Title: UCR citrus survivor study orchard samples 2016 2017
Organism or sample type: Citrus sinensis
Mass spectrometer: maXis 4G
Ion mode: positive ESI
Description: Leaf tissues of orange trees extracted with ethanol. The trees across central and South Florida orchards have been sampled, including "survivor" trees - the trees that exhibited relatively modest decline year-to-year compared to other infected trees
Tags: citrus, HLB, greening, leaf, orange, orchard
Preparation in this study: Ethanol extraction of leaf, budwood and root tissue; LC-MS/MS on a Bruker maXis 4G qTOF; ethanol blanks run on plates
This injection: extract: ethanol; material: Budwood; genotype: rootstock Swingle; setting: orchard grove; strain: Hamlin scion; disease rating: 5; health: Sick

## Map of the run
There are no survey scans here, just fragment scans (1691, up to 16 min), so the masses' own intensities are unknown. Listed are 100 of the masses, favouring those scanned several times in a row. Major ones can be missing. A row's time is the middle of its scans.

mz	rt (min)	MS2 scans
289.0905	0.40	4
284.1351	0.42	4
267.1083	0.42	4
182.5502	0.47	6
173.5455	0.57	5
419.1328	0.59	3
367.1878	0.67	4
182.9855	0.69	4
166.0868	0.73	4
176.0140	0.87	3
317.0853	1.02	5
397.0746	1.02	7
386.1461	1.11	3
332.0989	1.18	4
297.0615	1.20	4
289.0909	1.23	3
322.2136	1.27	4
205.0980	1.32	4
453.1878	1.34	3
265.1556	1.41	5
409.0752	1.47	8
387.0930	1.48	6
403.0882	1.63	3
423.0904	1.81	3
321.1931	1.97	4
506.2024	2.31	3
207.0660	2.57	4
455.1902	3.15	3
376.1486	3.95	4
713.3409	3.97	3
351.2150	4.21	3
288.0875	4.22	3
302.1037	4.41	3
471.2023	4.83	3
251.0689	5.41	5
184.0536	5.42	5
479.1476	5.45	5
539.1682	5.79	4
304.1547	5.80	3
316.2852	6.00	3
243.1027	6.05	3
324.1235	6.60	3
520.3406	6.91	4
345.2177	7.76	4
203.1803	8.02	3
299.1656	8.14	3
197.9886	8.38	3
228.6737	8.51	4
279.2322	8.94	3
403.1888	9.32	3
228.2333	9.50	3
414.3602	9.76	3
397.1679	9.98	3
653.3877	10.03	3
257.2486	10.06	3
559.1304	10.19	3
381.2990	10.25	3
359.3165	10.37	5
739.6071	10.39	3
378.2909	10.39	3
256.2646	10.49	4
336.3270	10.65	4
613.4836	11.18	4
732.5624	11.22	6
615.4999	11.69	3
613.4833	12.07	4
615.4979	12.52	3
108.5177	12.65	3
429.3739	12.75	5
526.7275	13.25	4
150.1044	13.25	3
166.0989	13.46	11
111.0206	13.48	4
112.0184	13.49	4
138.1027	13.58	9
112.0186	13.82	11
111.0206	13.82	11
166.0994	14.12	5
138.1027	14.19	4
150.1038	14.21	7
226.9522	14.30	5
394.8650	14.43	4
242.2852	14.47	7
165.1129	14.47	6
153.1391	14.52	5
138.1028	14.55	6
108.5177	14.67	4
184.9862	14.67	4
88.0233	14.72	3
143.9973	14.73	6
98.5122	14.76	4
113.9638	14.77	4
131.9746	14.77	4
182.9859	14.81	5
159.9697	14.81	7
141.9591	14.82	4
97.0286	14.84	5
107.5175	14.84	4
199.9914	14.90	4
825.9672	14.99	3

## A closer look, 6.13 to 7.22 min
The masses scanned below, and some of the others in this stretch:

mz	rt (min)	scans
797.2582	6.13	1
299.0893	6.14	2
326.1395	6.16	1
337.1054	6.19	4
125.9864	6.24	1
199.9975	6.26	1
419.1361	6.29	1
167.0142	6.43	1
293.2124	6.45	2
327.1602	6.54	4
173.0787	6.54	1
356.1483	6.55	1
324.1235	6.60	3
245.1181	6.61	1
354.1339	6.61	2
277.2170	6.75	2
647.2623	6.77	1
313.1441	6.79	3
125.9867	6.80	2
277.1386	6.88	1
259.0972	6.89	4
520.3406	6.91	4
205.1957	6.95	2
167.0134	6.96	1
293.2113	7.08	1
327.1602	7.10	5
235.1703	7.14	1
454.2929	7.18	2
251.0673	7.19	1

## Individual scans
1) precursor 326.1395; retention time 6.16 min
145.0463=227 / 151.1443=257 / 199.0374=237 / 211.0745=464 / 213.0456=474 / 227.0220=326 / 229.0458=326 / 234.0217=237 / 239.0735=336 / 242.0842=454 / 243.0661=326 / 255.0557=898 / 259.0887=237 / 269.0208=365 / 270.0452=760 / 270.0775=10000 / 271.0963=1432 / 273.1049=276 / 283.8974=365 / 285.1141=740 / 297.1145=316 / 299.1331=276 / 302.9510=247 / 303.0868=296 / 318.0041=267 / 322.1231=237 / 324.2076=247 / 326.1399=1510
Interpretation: Best ion formula, uncertain: C19H20NO4+. (p = 0.62).
Peak formulas, by exact mass:
  326.1399 = precursor
  285.1141 = C17H17O4+ loss of C2H3N
  271.0963 = C16H15O4+ loss of C3H5N
  270.0775 = C15H12NO4+ loss of C4H8
  242.0842 = C14H12NO3+ loss of C5H8O
  211.0745 = C14H11O2+ loss of C5H9NO2
Candidates for C19H19NO4 [M+H]+, with the chance of each:
  Junosine, CC(C)=CCc1c(O)cc2c(c1O)c(=O)c1cccc(O)c1n2C: 0.19
  Buxifoliadine C, COc1cc2[nH]c3c(O)cccc3c(=O)c2c(O)c1CC=C(C)C: 0.12
  something else: 0.69

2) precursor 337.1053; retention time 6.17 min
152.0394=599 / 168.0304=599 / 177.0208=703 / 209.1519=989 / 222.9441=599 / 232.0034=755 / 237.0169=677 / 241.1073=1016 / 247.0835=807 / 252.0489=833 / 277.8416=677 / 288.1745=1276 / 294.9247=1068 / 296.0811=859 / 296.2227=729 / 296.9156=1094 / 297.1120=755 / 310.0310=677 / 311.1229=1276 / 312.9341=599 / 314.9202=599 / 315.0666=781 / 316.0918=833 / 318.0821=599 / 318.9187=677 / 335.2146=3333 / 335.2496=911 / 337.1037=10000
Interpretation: Best ion formula, uncertain: C18H18NaO5+. This ion alone may not settle the call.

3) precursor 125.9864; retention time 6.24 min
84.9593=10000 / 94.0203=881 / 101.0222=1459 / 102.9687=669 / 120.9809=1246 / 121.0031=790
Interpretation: Probably not a sample metabolite as such: calcium adduct ion, CaC3H4NO2+. (p = 0.65)

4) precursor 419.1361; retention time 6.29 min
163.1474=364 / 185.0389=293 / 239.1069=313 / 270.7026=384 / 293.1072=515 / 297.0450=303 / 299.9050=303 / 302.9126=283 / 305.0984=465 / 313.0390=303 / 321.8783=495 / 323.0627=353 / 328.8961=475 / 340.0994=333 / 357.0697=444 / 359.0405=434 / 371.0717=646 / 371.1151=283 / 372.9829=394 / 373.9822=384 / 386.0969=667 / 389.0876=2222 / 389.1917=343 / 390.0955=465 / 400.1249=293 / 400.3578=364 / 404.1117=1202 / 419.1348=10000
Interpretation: Composition C21H23O9+; not identified further. A better scan would help confirm this.

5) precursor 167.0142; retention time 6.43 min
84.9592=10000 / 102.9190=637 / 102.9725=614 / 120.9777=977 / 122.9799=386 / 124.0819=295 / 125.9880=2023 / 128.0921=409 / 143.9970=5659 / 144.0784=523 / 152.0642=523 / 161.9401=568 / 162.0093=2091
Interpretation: Probably not a sample metabolite as such: manganese adduct ion, MnC6H10NO+. (p = 0.63)

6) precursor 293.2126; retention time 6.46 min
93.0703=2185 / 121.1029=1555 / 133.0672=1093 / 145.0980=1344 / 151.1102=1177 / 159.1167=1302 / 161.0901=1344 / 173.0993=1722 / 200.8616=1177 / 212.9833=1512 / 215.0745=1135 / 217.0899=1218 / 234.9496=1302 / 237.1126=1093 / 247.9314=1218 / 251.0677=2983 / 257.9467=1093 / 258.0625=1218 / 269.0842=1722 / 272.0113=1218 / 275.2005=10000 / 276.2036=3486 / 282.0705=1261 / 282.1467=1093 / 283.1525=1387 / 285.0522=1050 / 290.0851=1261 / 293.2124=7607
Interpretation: Best ion formula, uncertain: C18H29O3+. Much of the strong signal is not assigned to this ion.

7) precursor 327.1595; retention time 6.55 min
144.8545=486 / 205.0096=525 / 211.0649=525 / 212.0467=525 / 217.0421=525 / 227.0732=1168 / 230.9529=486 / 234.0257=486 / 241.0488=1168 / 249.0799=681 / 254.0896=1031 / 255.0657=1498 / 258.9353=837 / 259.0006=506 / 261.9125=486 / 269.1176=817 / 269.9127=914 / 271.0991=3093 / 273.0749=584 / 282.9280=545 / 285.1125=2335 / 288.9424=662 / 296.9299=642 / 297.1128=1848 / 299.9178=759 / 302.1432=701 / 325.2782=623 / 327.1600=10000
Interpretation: Composition C20H23O4+; not identified further.

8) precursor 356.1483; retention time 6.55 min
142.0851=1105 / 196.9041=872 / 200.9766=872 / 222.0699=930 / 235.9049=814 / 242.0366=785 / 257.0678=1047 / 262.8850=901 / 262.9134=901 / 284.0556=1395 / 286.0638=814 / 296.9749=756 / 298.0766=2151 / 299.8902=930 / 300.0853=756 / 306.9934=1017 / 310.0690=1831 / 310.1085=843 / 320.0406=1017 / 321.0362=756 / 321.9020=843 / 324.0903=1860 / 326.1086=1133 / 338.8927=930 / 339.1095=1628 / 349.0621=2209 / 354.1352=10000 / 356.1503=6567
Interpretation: Best ion formula, uncertain: C20H22NO5+.

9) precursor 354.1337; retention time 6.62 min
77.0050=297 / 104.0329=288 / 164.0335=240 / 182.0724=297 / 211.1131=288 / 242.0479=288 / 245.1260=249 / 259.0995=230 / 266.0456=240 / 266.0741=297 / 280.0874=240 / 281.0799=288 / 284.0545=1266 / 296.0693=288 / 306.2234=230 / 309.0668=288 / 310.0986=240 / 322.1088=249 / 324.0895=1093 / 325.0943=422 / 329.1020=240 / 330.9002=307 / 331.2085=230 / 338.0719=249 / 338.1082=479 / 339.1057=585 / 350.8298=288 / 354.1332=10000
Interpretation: Best ion formula, uncertain: C20H20NO5+.

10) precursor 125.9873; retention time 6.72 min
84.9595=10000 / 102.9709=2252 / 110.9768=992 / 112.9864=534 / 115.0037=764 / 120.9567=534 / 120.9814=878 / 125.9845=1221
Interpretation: Probably not a sample metabolite as such: calcium adduct ion, CaC3H4NO2+. A better scan would help confirm this. (p = 0.75)

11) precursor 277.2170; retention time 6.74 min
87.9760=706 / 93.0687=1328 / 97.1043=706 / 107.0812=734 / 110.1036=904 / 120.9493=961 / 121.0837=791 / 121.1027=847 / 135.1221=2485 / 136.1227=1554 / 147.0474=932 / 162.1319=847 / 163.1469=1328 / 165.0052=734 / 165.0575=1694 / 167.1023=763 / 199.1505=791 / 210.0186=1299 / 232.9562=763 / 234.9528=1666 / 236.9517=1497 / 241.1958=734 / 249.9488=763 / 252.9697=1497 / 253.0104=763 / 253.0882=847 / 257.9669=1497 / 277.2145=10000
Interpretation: Composition C18H29O2+; not identified further. A better scan would help confirm this. Much of the strong signal is not assigned to this ion.

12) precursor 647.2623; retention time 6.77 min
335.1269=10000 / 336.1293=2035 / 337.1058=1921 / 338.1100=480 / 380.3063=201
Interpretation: Composition C38H40NaO8+; not identified further. A better scan would help confirm this. (p = 0.93)

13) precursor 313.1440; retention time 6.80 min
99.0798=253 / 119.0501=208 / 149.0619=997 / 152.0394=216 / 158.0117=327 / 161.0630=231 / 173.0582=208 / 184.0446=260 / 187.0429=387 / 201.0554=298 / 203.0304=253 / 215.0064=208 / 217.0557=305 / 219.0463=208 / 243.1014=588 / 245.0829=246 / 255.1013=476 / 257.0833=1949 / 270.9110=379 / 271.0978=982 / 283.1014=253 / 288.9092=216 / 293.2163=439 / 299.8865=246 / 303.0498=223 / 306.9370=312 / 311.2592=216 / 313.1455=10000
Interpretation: C19H21O4+; most likely C19H20O4 as [M+H]+. No structure assigned.

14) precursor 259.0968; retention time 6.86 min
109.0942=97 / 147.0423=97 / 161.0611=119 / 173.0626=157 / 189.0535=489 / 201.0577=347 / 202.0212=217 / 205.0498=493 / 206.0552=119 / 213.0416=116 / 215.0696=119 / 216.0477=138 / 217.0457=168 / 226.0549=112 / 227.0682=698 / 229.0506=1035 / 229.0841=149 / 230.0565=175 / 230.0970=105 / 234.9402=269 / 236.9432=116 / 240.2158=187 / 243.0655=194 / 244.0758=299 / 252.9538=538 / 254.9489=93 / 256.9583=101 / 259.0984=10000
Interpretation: Composition C15H15O4+; not identified further. A better scan would help confirm this.

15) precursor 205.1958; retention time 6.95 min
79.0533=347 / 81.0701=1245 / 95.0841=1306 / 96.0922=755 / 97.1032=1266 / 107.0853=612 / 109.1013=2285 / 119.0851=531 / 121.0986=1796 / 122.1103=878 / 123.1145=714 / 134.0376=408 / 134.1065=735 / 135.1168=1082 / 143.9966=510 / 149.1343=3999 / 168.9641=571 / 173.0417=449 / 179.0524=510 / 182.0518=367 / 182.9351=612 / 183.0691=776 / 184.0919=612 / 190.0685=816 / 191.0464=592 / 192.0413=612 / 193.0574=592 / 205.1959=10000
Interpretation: Composition C15H25+; not identified further.

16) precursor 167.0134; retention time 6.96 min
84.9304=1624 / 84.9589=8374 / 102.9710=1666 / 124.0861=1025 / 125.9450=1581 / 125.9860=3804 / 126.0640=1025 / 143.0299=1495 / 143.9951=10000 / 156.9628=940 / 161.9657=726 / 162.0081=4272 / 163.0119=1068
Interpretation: Best ion formula, uncertain: C5H9Cl2N2+. This ion alone may not settle the call. Much of the strong signal is not assigned to this ion.

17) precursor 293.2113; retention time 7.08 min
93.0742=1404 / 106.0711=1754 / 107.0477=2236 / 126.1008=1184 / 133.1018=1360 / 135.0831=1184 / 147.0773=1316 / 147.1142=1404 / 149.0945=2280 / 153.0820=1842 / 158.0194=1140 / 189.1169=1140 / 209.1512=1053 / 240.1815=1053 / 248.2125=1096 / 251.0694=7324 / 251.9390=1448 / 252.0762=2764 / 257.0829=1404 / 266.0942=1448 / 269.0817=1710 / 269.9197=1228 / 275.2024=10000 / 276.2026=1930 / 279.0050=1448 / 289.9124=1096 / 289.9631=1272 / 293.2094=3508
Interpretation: Best ion formula, uncertain: C18H29O3+. Much of the strong signal is not assigned to this ion.

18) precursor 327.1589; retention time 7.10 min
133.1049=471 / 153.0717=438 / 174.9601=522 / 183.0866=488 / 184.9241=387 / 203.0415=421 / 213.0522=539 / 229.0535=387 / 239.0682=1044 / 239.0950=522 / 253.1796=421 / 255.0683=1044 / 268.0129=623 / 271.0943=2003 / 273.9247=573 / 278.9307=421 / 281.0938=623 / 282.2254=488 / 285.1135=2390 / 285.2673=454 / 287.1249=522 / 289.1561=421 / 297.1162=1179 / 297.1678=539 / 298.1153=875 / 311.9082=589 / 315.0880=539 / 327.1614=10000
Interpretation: Best ion formula, uncertain: C20H23O4+.

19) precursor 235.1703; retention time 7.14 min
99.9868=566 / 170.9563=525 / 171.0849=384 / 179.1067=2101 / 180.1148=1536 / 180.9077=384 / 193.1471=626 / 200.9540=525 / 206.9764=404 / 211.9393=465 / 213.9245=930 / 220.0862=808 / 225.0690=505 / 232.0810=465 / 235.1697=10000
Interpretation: Best ion formula, uncertain: C15H23O2+.

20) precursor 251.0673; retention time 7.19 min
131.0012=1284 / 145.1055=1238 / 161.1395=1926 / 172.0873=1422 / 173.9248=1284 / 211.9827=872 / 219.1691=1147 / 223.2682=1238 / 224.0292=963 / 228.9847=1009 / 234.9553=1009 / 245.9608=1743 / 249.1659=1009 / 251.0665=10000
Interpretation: Composition C14H12NaO3+; not identified further. This ion alone may not settle the call. Much of the strong signal is not assigned to this ion.

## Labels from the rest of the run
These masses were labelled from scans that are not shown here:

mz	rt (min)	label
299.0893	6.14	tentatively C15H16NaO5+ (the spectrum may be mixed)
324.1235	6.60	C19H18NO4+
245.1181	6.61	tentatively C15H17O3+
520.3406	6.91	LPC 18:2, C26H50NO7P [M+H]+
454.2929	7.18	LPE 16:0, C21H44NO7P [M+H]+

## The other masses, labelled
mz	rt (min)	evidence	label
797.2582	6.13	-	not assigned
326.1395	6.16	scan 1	tentatively C19H20NO4+
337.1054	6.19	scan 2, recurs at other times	tentatively C18H18NaO5+ (perhaps background, or a peak's tail)
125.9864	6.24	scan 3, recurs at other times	probably a calcium adduct ion (perhaps background, or a peak's tail)
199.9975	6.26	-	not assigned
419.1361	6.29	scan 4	probably C21H23O9+
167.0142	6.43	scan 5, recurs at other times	probably a manganese adduct ion (perhaps background, or a peak's tail)
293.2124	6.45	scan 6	tentatively C18H29O3+ (the spectrum may be mixed)
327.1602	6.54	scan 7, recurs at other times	probably C20H23O4+ (perhaps background, or a peak's tail)
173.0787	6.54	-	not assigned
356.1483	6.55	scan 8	tentatively C20H22NO5+
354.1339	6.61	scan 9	tentatively C20H20NO5+
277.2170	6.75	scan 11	probably C18H29O2+ (the spectrum may be mixed)
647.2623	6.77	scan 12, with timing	probably [2M+Na]+ of the molecule that gives 313.1441 (C19H20O4)
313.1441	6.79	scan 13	probably C19H20O4 [M+H]+
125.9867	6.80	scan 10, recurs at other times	probably a calcium adduct ion (perhaps background, or a peak's tail)
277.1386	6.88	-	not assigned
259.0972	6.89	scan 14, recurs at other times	probably C15H15O4+ (perhaps background, or a peak's tail)
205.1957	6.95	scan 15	probably C15H25+
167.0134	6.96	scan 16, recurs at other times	tentatively C5H9Cl2N2+ (the spectrum may be mixed) (perhaps background, or a peak's tail)
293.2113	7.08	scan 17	tentatively C18H29O3+ (the spectrum may be mixed)
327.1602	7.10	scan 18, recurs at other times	tentatively C20H23O4+ (perhaps background, or a peak's tail)
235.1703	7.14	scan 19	tentatively C15H23O2+
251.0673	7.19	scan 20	probably C14H12NaO3+ (the spectrum may be mixed)

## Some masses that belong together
- At 6.79 min, 2 masses probably come from one molecule, C19H20O4: 313.1441 [M+H]+ and 647.2623 [2M+Na]+.